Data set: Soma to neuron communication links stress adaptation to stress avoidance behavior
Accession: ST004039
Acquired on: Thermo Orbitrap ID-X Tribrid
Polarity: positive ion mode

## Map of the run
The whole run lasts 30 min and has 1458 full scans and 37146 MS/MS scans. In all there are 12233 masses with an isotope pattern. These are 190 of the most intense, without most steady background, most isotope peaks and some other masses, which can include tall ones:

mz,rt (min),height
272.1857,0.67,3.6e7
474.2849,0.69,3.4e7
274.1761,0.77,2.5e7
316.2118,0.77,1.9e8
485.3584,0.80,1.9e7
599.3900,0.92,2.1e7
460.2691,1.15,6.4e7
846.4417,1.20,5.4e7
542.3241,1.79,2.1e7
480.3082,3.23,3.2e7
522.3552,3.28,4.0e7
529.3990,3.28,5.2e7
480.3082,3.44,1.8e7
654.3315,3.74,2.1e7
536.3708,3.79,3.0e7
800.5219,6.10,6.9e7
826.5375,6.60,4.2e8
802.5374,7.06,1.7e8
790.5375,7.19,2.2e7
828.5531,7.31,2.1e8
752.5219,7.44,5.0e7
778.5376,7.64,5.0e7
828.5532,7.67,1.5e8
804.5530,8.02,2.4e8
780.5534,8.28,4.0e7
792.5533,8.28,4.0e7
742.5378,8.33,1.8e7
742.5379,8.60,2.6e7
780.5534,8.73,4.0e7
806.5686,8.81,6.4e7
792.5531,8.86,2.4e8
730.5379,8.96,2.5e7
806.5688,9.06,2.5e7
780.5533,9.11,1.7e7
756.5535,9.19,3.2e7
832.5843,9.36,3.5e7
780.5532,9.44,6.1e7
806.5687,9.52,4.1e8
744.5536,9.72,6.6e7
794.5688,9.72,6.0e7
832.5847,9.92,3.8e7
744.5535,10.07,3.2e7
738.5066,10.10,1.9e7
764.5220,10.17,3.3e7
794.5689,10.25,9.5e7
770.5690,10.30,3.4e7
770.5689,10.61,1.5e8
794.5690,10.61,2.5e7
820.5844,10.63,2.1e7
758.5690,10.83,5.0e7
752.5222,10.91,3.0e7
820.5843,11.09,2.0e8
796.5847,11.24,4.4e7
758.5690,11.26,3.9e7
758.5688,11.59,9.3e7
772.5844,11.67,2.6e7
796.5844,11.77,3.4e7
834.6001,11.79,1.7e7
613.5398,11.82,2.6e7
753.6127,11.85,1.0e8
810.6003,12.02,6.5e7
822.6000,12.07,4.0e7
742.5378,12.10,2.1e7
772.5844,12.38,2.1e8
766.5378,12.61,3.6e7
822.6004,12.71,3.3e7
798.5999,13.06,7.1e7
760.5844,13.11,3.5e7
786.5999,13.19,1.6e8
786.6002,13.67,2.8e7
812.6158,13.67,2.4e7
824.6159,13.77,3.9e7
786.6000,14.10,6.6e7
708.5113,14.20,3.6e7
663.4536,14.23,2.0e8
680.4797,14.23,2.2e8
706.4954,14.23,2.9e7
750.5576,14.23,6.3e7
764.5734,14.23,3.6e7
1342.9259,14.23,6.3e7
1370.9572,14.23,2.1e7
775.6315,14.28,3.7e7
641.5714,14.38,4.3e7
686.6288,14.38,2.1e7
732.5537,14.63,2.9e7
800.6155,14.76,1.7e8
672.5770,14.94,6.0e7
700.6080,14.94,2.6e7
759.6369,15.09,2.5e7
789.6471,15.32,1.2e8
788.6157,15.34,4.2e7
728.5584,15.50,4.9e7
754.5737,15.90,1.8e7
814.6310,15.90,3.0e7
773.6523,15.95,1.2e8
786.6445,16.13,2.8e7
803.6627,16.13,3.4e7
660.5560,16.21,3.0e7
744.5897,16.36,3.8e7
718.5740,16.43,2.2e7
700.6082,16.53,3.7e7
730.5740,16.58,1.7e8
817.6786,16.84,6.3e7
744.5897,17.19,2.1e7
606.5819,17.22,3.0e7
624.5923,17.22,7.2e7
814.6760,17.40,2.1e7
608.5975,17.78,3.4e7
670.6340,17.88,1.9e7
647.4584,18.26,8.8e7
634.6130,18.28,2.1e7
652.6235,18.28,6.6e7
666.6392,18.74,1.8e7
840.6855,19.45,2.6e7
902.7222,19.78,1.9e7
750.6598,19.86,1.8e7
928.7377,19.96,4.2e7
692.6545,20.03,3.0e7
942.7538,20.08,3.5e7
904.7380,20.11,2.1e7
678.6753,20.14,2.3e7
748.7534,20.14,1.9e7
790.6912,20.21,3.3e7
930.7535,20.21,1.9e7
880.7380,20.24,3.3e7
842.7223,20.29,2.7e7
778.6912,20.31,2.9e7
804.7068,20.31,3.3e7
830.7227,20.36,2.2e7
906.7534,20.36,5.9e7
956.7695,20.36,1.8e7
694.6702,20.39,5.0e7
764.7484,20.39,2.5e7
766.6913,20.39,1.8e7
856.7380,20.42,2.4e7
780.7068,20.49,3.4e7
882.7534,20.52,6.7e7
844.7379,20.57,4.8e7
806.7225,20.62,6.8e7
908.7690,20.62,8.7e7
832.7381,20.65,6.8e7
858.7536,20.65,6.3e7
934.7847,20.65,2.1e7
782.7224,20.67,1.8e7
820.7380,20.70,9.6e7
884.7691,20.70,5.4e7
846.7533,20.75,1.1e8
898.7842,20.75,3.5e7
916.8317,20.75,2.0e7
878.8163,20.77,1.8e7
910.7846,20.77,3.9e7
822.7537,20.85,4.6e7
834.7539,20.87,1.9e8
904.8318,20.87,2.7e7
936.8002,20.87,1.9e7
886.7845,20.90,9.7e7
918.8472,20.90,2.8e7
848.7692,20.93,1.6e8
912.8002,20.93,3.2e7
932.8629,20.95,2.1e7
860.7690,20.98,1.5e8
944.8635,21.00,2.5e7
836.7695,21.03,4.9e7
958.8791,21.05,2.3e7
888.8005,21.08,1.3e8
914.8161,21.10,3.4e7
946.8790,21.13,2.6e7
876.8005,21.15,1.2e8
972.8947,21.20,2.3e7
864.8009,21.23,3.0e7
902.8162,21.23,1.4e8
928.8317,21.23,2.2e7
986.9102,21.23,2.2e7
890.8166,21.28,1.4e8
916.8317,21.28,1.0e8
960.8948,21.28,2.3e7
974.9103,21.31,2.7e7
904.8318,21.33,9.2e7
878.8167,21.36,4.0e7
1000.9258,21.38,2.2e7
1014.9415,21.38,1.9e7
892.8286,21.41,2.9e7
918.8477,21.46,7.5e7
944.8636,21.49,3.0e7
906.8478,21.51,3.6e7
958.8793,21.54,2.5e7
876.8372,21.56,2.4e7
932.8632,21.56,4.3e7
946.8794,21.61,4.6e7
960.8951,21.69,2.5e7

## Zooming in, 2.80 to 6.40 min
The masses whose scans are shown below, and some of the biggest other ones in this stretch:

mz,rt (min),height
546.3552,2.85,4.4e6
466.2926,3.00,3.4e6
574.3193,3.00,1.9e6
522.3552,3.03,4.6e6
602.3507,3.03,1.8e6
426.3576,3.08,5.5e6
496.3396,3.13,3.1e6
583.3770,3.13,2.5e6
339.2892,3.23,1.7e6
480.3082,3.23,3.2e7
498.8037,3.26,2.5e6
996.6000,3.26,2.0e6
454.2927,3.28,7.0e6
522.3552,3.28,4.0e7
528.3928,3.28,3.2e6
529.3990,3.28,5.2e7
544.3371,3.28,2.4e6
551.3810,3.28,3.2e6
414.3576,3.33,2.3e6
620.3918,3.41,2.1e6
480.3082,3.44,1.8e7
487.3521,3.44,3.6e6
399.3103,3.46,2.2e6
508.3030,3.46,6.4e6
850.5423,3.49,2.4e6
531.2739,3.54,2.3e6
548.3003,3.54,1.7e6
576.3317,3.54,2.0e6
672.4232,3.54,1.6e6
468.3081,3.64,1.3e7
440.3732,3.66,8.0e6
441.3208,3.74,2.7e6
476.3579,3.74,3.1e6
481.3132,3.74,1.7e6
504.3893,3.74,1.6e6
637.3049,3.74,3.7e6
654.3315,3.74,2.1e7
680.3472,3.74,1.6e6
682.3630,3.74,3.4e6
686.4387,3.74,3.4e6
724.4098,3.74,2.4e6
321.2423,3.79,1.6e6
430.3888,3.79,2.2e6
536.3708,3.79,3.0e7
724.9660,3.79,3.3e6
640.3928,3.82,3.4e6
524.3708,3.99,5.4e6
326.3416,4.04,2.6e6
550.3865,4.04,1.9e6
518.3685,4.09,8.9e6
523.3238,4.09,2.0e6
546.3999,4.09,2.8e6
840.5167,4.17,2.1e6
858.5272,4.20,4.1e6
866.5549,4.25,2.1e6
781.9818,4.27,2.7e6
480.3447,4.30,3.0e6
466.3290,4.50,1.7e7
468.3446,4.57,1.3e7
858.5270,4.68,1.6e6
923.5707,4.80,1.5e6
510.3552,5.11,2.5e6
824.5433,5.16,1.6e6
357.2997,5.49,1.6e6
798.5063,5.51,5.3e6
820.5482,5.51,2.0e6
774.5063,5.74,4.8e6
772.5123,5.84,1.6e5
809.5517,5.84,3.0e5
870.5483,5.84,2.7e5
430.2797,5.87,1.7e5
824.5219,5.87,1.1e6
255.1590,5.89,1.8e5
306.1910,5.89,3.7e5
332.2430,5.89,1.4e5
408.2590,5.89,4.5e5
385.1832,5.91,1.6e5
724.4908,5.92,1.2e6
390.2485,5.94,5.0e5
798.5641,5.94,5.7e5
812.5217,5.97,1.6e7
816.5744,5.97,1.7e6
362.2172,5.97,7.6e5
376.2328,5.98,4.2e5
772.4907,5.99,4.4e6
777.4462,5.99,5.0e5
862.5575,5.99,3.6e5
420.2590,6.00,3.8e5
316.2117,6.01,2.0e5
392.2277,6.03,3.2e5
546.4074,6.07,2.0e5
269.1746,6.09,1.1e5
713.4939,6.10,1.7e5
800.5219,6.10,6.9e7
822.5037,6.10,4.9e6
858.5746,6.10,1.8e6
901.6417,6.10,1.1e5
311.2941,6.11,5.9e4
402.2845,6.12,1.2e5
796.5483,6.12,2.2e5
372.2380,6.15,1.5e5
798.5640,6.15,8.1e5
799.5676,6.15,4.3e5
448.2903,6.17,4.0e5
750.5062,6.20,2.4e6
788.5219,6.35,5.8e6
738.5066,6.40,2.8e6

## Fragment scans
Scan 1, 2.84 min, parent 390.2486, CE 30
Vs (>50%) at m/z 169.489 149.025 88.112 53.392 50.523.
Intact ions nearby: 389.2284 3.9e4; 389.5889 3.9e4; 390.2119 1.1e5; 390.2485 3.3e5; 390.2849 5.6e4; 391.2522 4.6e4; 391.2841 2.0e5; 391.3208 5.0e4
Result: Ion formula probably C19H36NO7+. This scan alone may not settle the call. Some main peaks are unassigned, so the spectrum may be mixed.

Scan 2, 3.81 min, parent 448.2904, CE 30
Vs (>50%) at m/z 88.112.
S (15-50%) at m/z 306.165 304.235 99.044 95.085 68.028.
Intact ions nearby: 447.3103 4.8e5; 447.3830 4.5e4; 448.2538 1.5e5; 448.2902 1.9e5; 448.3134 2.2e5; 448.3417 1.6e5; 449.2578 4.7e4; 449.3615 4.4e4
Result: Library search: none. Formula: undetermined. Small ions: 99.044 C5H7O2+, 95.085 C7H11+, 88.112 C5H14N+. The spectrum may be mixed.

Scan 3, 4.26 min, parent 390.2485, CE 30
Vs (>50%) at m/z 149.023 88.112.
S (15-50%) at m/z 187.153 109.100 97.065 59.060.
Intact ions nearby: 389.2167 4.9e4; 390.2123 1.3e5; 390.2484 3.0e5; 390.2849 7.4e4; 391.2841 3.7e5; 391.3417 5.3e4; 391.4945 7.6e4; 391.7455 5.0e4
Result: Ion formula probably C19H36NO7+. This scan alone may not settle the call. Confidence 0.77.
Peak assignments: 88.112 C5H14N+ | 97.065 C6H9O+ | 109.100 C8H13+ | 149.023 C8H5O3+

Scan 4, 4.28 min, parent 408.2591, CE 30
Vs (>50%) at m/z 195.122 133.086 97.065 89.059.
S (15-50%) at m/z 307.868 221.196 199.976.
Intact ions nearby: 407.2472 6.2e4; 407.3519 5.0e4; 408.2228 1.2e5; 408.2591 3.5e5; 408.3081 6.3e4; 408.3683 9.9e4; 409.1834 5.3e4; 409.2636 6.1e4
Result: Ion formula probably C19H38NO8+. Confidence 0.54. The spectrum may be mixed.
Ranked candidates for C19H37NO8 [M+H]+: 10% C#CCOCCOCCOCCOCCOCCOCCOCCOCCN | 90% not listed
Peak assignments: 89.059 C4H9O2+ | 97.065 C6H9O+ | 133.086 C6H13O3+ | 195.122 C8H19O5+

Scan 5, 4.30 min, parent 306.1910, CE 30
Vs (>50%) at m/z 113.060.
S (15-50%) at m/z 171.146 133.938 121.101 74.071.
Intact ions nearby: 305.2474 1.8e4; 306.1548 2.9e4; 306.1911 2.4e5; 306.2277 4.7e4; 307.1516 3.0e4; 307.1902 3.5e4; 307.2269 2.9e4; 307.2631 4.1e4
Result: Ion formula probably C14H28NO6+. This scan alone may not settle the call. Confidence 0.83.
Peak assignments: 113.060 C6H9O2+ | 121.101 C9H13+

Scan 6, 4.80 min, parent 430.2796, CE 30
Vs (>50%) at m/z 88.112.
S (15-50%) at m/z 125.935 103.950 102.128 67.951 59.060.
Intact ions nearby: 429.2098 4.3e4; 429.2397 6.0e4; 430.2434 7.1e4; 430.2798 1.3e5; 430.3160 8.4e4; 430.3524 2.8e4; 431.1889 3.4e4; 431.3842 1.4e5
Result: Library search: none. Formula: undetermined. Small ions: 88.112 C5H14N+, 59.060 C2H7N2+. The spectrum may be mixed.

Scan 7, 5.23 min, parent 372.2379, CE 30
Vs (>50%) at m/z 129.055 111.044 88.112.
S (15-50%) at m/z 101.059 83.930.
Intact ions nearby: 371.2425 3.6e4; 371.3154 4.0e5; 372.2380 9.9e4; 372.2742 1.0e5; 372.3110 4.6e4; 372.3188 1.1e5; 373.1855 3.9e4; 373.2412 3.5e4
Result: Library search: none. Formula: undetermined. Small ions: 129.055 C6H9O3+, 111.044 C6H7O2+, 101.059 C5H9O2+, 88.112 C5H14N+. The spectrum may be mixed.

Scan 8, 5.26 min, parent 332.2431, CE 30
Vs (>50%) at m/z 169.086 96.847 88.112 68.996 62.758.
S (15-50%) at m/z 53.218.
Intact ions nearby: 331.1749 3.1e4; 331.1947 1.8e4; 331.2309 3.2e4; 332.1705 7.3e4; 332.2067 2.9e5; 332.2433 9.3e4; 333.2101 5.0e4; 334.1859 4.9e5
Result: Ion formula probably C17H34NO5+. This scan alone may not settle the call. The spectrum may be mixed.

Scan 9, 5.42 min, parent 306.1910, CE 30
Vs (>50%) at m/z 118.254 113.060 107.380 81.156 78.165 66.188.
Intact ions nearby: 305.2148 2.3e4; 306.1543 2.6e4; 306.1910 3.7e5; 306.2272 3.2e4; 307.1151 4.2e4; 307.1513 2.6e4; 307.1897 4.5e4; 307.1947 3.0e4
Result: Ion formula probably C14H28NO6+. This scan alone may not settle the call. Some main peaks are unassigned, so the spectrum may be mixed.

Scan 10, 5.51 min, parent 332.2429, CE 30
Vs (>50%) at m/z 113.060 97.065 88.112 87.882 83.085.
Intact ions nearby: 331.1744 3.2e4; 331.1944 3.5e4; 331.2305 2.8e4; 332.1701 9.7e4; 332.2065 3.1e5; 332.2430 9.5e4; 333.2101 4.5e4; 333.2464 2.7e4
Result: Ion formula C17H34NO5+; adduct and structure open. Confidence 0.91.
Peak assignments: 83.085 C6H11+ | 88.112 C5H14N+ | 97.065 C6H9O+ | 113.060 C6H9O2+

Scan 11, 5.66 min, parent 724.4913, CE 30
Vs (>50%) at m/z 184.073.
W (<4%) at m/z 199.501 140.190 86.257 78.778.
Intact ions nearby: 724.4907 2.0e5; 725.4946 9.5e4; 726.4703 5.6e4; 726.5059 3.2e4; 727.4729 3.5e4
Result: Tentatively the lipid PC 32:5 (C40H70NO8P, [M+H]+). This scan alone may not settle the call. Confidence 0.68.
Peak assignments: 184.073 C5H15NO4P+

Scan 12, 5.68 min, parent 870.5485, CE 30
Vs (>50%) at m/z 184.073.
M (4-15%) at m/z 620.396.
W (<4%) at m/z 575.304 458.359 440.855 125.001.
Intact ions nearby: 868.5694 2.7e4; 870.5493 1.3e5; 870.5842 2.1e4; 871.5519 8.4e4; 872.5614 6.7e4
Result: Ion formula probably C46H81NO12P+. Confidence 0.66.
Peak assignments: 184.073 C5H15NO4P+

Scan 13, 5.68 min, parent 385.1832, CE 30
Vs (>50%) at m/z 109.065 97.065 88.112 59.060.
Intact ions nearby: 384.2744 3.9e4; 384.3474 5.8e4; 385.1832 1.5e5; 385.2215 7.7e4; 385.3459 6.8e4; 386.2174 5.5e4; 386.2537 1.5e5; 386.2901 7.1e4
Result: Ion formula probably C17H30NaO8+. This ion alone may not settle the call. The spectrum may be mixed.

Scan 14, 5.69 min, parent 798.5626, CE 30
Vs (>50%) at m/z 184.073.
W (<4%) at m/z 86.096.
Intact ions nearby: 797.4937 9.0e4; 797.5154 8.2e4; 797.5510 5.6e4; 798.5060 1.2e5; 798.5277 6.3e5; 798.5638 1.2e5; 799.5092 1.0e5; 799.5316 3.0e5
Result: [M+H]+ of PC 36:4;O, C44H80NO9P. Confidence 0.98.
Peak assignments: 184.073 C5H15NO4P+

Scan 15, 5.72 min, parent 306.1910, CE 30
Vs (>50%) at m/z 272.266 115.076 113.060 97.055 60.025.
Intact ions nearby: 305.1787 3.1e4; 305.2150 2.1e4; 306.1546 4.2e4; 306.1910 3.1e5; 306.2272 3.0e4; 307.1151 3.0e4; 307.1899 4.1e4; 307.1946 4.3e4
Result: Ion formula probably C14H28NO6+. Some main peaks are unassigned, so the spectrum may be mixed.

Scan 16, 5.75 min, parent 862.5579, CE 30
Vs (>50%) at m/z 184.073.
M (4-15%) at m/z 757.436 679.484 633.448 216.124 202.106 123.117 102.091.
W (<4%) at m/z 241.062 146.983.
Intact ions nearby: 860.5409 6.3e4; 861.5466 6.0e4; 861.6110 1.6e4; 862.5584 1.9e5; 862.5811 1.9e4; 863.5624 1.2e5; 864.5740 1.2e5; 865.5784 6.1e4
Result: Likely formula C48H80NO10P ([M+H]+, ion C48H81NO10P+). This scan alone may not settle the call. Confidence 0.70.
Peak assignments: 102.091 C5H12NO+ | 123.117 C9H15+ | 184.073 C5H15NO4P+ | 202.106 C9H16NO4+ | 679.484 C43H68O4P+

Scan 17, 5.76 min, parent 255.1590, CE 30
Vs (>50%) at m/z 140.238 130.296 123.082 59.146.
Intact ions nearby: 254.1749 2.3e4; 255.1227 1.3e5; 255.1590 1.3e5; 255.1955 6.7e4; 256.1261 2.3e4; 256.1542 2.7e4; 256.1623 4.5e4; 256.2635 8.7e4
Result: Ion formula probably C14H23O4+. This scan alone may not settle the call. Some main peaks are unassigned, so the spectrum may be mixed. The spectrum may be mixed.

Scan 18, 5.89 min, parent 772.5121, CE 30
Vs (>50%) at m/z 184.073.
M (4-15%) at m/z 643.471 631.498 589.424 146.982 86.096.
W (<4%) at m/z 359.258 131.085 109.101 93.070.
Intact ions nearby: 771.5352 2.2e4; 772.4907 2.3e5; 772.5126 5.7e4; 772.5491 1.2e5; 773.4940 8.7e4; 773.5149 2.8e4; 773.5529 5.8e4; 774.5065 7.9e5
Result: Tentatively the lipid PS 35:3 (C41H74NO10P, [M+H]+). Confidence 0.66. The spectrum may be mixed.
Peak assignments: 86.096 C5H12N+ | 184.073 C5H15NO4P+ | 589.424 C39H57O4+

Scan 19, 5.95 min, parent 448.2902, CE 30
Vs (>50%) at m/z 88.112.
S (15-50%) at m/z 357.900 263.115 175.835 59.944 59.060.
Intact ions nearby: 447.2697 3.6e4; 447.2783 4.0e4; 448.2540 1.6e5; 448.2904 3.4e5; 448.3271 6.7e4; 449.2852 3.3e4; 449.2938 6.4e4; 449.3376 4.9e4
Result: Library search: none. Formula: undetermined. Small ions: 88.112 C5H14N+, 59.060 C2H7N2+.

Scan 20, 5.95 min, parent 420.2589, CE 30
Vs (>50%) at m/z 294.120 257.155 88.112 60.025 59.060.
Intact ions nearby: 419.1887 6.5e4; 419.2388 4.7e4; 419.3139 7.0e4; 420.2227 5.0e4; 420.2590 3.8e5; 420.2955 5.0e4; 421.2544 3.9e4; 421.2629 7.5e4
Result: Ion formula probably C20H38NO8+. This scan alone may not settle the call.

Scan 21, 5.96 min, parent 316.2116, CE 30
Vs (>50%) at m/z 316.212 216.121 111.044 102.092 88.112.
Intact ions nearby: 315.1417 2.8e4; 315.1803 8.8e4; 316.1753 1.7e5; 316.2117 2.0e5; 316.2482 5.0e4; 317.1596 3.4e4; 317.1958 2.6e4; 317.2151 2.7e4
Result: Ion formula probably C16H30NO5+. Confidence 0.86. The spectrum may be mixed.
Ranked candidates for C16H29NO5 [M+H]+: 18% COC(=O)CCC(=O)OCCN1C(C)(C)CC(O)CC1(C)C | 82% not listed
Peak assignments: 88.112 C5H14N+ | 102.092 C5H12NO+ | 111.044 C6H7O2+ | 316.212 precursor

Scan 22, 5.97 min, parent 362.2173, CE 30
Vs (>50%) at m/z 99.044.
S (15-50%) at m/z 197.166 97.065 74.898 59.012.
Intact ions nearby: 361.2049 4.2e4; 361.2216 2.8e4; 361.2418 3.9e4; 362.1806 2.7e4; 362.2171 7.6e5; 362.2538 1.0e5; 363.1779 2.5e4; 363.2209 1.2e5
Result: Ion formula C17H32NO7+; adduct and structure open. This scan alone may not settle the call. Confidence 0.94.
Peak assignments: 59.012 C2H3O2+ | 97.065 C6H9O+ | 99.044 C5H7O2+

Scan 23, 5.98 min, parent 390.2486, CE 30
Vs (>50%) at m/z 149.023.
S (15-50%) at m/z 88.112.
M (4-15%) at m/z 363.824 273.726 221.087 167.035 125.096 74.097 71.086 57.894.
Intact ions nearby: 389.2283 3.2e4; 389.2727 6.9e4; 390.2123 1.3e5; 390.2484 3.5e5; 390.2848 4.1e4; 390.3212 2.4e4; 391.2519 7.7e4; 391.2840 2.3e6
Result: Ion formula probably C19H36NO7+. This ion alone may not settle the call. Confidence 0.61.
Peak assignments: 71.086 C5H11+ | 74.097 C4H12N+ | 88.112 C5H14N+ | 125.096 C8H13O+ | 149.023 C8H5O3+

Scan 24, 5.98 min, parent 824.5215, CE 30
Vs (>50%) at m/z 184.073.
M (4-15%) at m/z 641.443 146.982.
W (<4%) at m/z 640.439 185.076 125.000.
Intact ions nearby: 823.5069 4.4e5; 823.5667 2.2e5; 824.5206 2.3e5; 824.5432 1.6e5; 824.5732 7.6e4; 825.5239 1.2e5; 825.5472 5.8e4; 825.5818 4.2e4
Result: Ion formula probably C46H76NNaO8P+. This scan alone may not settle the call. Confidence 0.85. The spectrum may be mixed.
Peak assignments: 146.982 C2H5NaO4P+

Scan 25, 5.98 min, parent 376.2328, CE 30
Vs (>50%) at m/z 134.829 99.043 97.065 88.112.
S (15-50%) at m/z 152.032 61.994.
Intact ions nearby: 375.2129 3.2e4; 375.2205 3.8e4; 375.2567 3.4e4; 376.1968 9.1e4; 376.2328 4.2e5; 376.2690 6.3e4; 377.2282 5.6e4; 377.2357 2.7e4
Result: Ion formula probably C18H34NO7+. This scan alone may not settle the call. Confidence 0.88.
Peak assignments: 88.112 C5H14N+ | 97.065 C6H9O+ | 99.043 C5H7O2+

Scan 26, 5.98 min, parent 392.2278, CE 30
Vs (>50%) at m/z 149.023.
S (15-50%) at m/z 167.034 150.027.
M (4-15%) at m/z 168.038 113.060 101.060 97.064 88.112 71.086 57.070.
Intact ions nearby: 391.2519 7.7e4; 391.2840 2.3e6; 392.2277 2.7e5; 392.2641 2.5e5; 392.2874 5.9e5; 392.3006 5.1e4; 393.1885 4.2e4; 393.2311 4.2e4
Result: Ion formula probably C18H34NO8+. This ion alone may not settle the call. Confidence 0.76. The spectrum may be mixed.
Peak assignments: 57.070 C4H9+ | 71.086 C5H11+ | 88.112 C5H14N+ | 97.064 C6H9O+ | 101.060 C5H9O2+ | 113.060 C6H9O2+ | 149.023 C8H5O3+ | 167.034 C8H7O4+

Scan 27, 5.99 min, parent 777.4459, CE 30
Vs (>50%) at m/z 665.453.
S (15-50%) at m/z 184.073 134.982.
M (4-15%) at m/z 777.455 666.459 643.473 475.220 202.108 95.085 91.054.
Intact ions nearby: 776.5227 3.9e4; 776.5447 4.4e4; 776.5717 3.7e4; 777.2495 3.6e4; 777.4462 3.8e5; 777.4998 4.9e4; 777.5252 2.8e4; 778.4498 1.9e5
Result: Ion formula probably C44H67NaO8P+.

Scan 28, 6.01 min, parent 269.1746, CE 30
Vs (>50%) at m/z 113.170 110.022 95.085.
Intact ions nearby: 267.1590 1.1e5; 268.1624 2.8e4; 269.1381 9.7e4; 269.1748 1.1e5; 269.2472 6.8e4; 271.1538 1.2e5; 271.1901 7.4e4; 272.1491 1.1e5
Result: Ion formula probably C15H25O4+. This scan alone may not settle the call. The spectrum may be mixed.

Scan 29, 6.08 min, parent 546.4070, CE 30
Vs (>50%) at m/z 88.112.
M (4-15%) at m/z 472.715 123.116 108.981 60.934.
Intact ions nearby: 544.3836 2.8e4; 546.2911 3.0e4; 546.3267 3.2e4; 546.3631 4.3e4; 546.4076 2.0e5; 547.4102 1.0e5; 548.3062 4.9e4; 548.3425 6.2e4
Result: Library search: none. Formula: undetermined. Small ions: 123.116 C9H15+, 88.112 C5H14N+.

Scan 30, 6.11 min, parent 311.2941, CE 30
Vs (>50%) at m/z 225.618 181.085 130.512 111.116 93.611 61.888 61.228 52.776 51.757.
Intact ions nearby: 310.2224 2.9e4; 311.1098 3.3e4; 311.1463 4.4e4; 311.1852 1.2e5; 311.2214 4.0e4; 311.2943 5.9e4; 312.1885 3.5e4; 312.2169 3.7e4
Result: Ion formula probably C20H39O2+. May be an in-source fragment. Some main peaks are unassigned, so the spectrum may be mixed. The spectrum may be mixed.

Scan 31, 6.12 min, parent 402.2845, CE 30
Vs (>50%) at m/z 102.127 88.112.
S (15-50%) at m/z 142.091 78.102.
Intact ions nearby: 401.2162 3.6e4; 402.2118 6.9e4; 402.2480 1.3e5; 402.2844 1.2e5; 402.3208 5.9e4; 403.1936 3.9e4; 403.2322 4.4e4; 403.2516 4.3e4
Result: Ion formula probably C21H40NO6+. This scan alone may not settle the call. Confidence 0.77. The spectrum may be mixed.
Peak assignments: 88.112 C5H14N+ | 102.127 C6H16N+

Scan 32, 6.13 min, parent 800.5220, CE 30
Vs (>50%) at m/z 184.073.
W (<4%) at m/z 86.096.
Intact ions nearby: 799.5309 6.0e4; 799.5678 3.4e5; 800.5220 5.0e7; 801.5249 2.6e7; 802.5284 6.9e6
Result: Likely formula C46H74NO8P ([M+H]+, ion C46H75NO8P+). Confidence 0.96.
Peak assignments: 184.073 C5H15NO4P+

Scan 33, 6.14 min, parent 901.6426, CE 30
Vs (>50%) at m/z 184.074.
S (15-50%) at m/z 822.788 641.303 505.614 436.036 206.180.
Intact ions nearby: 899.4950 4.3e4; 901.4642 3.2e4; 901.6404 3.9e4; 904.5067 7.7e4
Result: Ion formula probably C52H90N2O8P+.

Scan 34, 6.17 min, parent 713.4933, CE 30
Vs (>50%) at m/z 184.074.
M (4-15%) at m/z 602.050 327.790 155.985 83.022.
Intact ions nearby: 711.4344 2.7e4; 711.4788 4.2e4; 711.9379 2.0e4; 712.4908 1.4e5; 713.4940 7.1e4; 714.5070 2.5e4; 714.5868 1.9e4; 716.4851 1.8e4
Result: Ion formula probably C39H71NO8P+.

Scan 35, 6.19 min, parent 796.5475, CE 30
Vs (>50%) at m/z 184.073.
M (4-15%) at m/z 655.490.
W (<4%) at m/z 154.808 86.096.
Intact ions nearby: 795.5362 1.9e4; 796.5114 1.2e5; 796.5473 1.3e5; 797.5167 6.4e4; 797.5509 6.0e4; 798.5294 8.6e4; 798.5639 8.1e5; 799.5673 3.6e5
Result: Likely formula C44H78NO9P ([M+H]+, ion C44H79NO9P+). Confidence 0.93. Likely class: Glycerophospholipids.
Peak assignments: 184.073 C5H15NO4P+

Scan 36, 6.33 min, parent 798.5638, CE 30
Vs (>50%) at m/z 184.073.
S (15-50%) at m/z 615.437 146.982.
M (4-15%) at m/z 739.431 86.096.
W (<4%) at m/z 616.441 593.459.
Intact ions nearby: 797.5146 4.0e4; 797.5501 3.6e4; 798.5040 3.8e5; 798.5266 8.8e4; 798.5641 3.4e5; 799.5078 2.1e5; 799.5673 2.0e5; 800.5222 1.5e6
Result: [M+H]+ of PC 36:4;O, C44H80NO9P. Confidence 0.93.
Peak assignments: 86.096 C5H12N+ | 184.073 C5H15NO4P+ | 615.437 C34H64O7P+

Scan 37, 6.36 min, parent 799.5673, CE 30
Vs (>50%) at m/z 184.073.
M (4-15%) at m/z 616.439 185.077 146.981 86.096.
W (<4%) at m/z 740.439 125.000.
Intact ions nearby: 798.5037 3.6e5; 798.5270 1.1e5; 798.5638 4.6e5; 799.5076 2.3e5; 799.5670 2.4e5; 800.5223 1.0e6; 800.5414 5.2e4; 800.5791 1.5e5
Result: Probably PC 36:4;O, C44H80NO9P, as [M+H]+. What was isolated is the M+1 isotope of that ion. Confidence 0.88. The spectrum may be mixed.

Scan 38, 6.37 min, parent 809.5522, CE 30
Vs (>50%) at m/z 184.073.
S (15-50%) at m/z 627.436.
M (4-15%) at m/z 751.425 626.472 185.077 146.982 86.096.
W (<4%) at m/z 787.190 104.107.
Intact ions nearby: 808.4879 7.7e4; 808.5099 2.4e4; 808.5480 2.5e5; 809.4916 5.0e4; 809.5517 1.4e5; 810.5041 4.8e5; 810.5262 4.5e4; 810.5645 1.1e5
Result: Ion formula probably C45H79NO9P+.

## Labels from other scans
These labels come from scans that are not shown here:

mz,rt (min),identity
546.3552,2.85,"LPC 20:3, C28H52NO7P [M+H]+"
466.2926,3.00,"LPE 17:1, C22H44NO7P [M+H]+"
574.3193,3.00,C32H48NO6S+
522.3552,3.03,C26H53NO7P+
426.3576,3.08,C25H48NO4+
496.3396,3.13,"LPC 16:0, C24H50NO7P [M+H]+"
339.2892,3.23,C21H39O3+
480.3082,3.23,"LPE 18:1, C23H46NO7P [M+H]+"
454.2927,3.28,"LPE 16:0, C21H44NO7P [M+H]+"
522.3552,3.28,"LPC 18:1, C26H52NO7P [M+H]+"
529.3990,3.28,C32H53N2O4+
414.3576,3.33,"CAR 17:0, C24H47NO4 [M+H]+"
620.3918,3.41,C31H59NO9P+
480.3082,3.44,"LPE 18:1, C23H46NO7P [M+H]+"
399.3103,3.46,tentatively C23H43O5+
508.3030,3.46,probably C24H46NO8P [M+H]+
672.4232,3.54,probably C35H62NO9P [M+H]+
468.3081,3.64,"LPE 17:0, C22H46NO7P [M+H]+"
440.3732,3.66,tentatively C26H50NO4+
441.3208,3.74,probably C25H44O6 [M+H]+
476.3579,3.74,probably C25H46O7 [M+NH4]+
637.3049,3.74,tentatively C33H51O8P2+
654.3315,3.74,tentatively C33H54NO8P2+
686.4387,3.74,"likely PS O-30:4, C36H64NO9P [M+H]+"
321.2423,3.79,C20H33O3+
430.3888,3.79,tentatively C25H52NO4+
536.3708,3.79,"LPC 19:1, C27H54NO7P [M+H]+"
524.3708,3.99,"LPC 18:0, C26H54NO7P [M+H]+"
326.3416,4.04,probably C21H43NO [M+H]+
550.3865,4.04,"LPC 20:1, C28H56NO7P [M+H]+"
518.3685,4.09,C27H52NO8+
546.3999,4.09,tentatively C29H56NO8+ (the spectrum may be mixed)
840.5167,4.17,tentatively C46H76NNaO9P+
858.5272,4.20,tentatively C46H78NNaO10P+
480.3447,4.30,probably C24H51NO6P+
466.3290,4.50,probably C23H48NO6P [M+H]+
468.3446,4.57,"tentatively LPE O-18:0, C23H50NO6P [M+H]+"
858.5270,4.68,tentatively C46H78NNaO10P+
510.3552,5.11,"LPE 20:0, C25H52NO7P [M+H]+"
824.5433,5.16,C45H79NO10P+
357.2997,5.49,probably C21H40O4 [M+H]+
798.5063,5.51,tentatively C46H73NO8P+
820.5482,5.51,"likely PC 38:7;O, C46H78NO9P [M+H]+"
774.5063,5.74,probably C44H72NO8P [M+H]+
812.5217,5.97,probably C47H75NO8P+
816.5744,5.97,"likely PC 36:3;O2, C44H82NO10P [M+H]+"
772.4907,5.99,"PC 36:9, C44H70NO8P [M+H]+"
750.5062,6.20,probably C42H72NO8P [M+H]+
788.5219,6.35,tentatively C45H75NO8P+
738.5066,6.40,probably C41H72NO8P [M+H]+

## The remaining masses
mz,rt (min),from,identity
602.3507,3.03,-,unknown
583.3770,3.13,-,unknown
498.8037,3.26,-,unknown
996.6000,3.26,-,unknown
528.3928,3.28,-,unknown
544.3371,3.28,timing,probably [M+Na]+ of the molecule that gives 522.3552 (LPC 18:1)
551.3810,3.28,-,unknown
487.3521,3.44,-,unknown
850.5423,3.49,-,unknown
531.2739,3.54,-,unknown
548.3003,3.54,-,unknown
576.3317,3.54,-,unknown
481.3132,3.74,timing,probably [M+Na]+ of the molecule that gives 476.3579 (C25H46O7)
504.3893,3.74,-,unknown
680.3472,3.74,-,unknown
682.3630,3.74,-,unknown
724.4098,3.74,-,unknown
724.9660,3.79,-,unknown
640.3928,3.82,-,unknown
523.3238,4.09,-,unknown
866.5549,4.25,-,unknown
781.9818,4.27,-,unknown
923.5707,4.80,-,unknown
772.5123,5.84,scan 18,"tentatively PS 35:3, C41H74NO10P [M+H]+ (the spectrum may be mixed)"
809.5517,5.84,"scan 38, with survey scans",probably an isotope peak of 808.5485
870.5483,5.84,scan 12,tentatively C46H81NO12P+
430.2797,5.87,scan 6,unknown
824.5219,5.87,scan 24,tentatively C46H76NNaO8P+ (the spectrum may be mixed)
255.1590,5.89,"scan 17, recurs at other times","tentatively C14H23O4+ (the spectrum may be mixed) (perhaps background, or a peak's tail)"
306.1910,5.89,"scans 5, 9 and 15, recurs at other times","tentatively C14H28NO6+ (perhaps background, or a peak's tail)"
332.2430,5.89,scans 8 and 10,tentatively C17H34NO5+ (the spectrum may be mixed)
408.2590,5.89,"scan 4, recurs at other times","tentatively C19H38NO8+ (the spectrum may be mixed) (perhaps background, or a peak's tail)"
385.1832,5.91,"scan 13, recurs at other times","tentatively C17H30NaO8+ (the spectrum may be mixed) (perhaps background, or a peak's tail)"
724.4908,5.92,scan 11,"tentatively PC 32:5, C40H70NO8P [M+H]+"
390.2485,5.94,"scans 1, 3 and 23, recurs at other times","tentatively C19H36NO7+ (the spectrum may be mixed) (perhaps background, or a peak's tail)"
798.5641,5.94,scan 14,"PC 36:4;O, C44H80NO9P [M+H]+"
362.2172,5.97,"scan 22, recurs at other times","probably C17H32NO7+ (perhaps background, or a peak's tail)"
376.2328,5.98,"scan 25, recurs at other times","tentatively C18H34NO7+ (perhaps background, or a peak's tail)"
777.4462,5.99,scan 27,tentatively C44H67NaO8P+
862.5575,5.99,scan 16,probably C48H80NO10P [M+H]+
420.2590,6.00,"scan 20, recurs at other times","tentatively C20H38NO8+ (perhaps background, or a peak's tail)"
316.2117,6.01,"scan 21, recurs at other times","tentatively C16H30NO5+ (the spectrum may be mixed) (perhaps background, or a peak's tail)"
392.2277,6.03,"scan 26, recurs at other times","tentatively C18H34NO8+ (the spectrum may be mixed) (perhaps background, or a peak's tail)"
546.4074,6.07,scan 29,unknown
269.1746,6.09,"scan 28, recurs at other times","tentatively C15H25O4+ (the spectrum may be mixed) (perhaps background, or a peak's tail)"
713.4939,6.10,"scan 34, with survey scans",probably an isotope peak of 712.4906
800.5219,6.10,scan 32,probably C46H74NO8P [M+H]+
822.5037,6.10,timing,probably [M+Na]+ of the molecule that gives 800.5219 (C46H74NO8P)
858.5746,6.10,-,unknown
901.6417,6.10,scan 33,tentatively C52H90N2O8P+
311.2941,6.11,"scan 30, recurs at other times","tentatively C20H39O2+ (the spectrum may be mixed) (perhaps background, or a peak's tail)"
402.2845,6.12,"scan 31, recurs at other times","tentatively C21H40NO6+ (the spectrum may be mixed) (perhaps background, or a peak's tail)"
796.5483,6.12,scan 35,probably C44H78NO9P [M+H]+
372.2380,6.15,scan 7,unknown
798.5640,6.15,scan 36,"PC 36:4;O, C44H80NO9P [M+H]+"
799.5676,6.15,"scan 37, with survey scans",probably an isotope peak of 798.5640
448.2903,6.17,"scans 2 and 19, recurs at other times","unknown (perhaps background, or a peak's tail)"

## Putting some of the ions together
- At 3.28 min, 2 masses probably come from one molecule, LPC 18:1 (C26H52NO7P): 522.3552 [M+H]+ and 544.3371 [M+Na]+.
- At 3.74 min, 2 masses probably come from one molecule, C25H46O7: 476.3579 [M+NH4]+ and 481.3132 [M+Na]+.
- At 6.10 min, 2 masses probably come from one molecule, C46H74NO8P: 800.5219 [M+H]+ and 822.5037 [M+Na]+.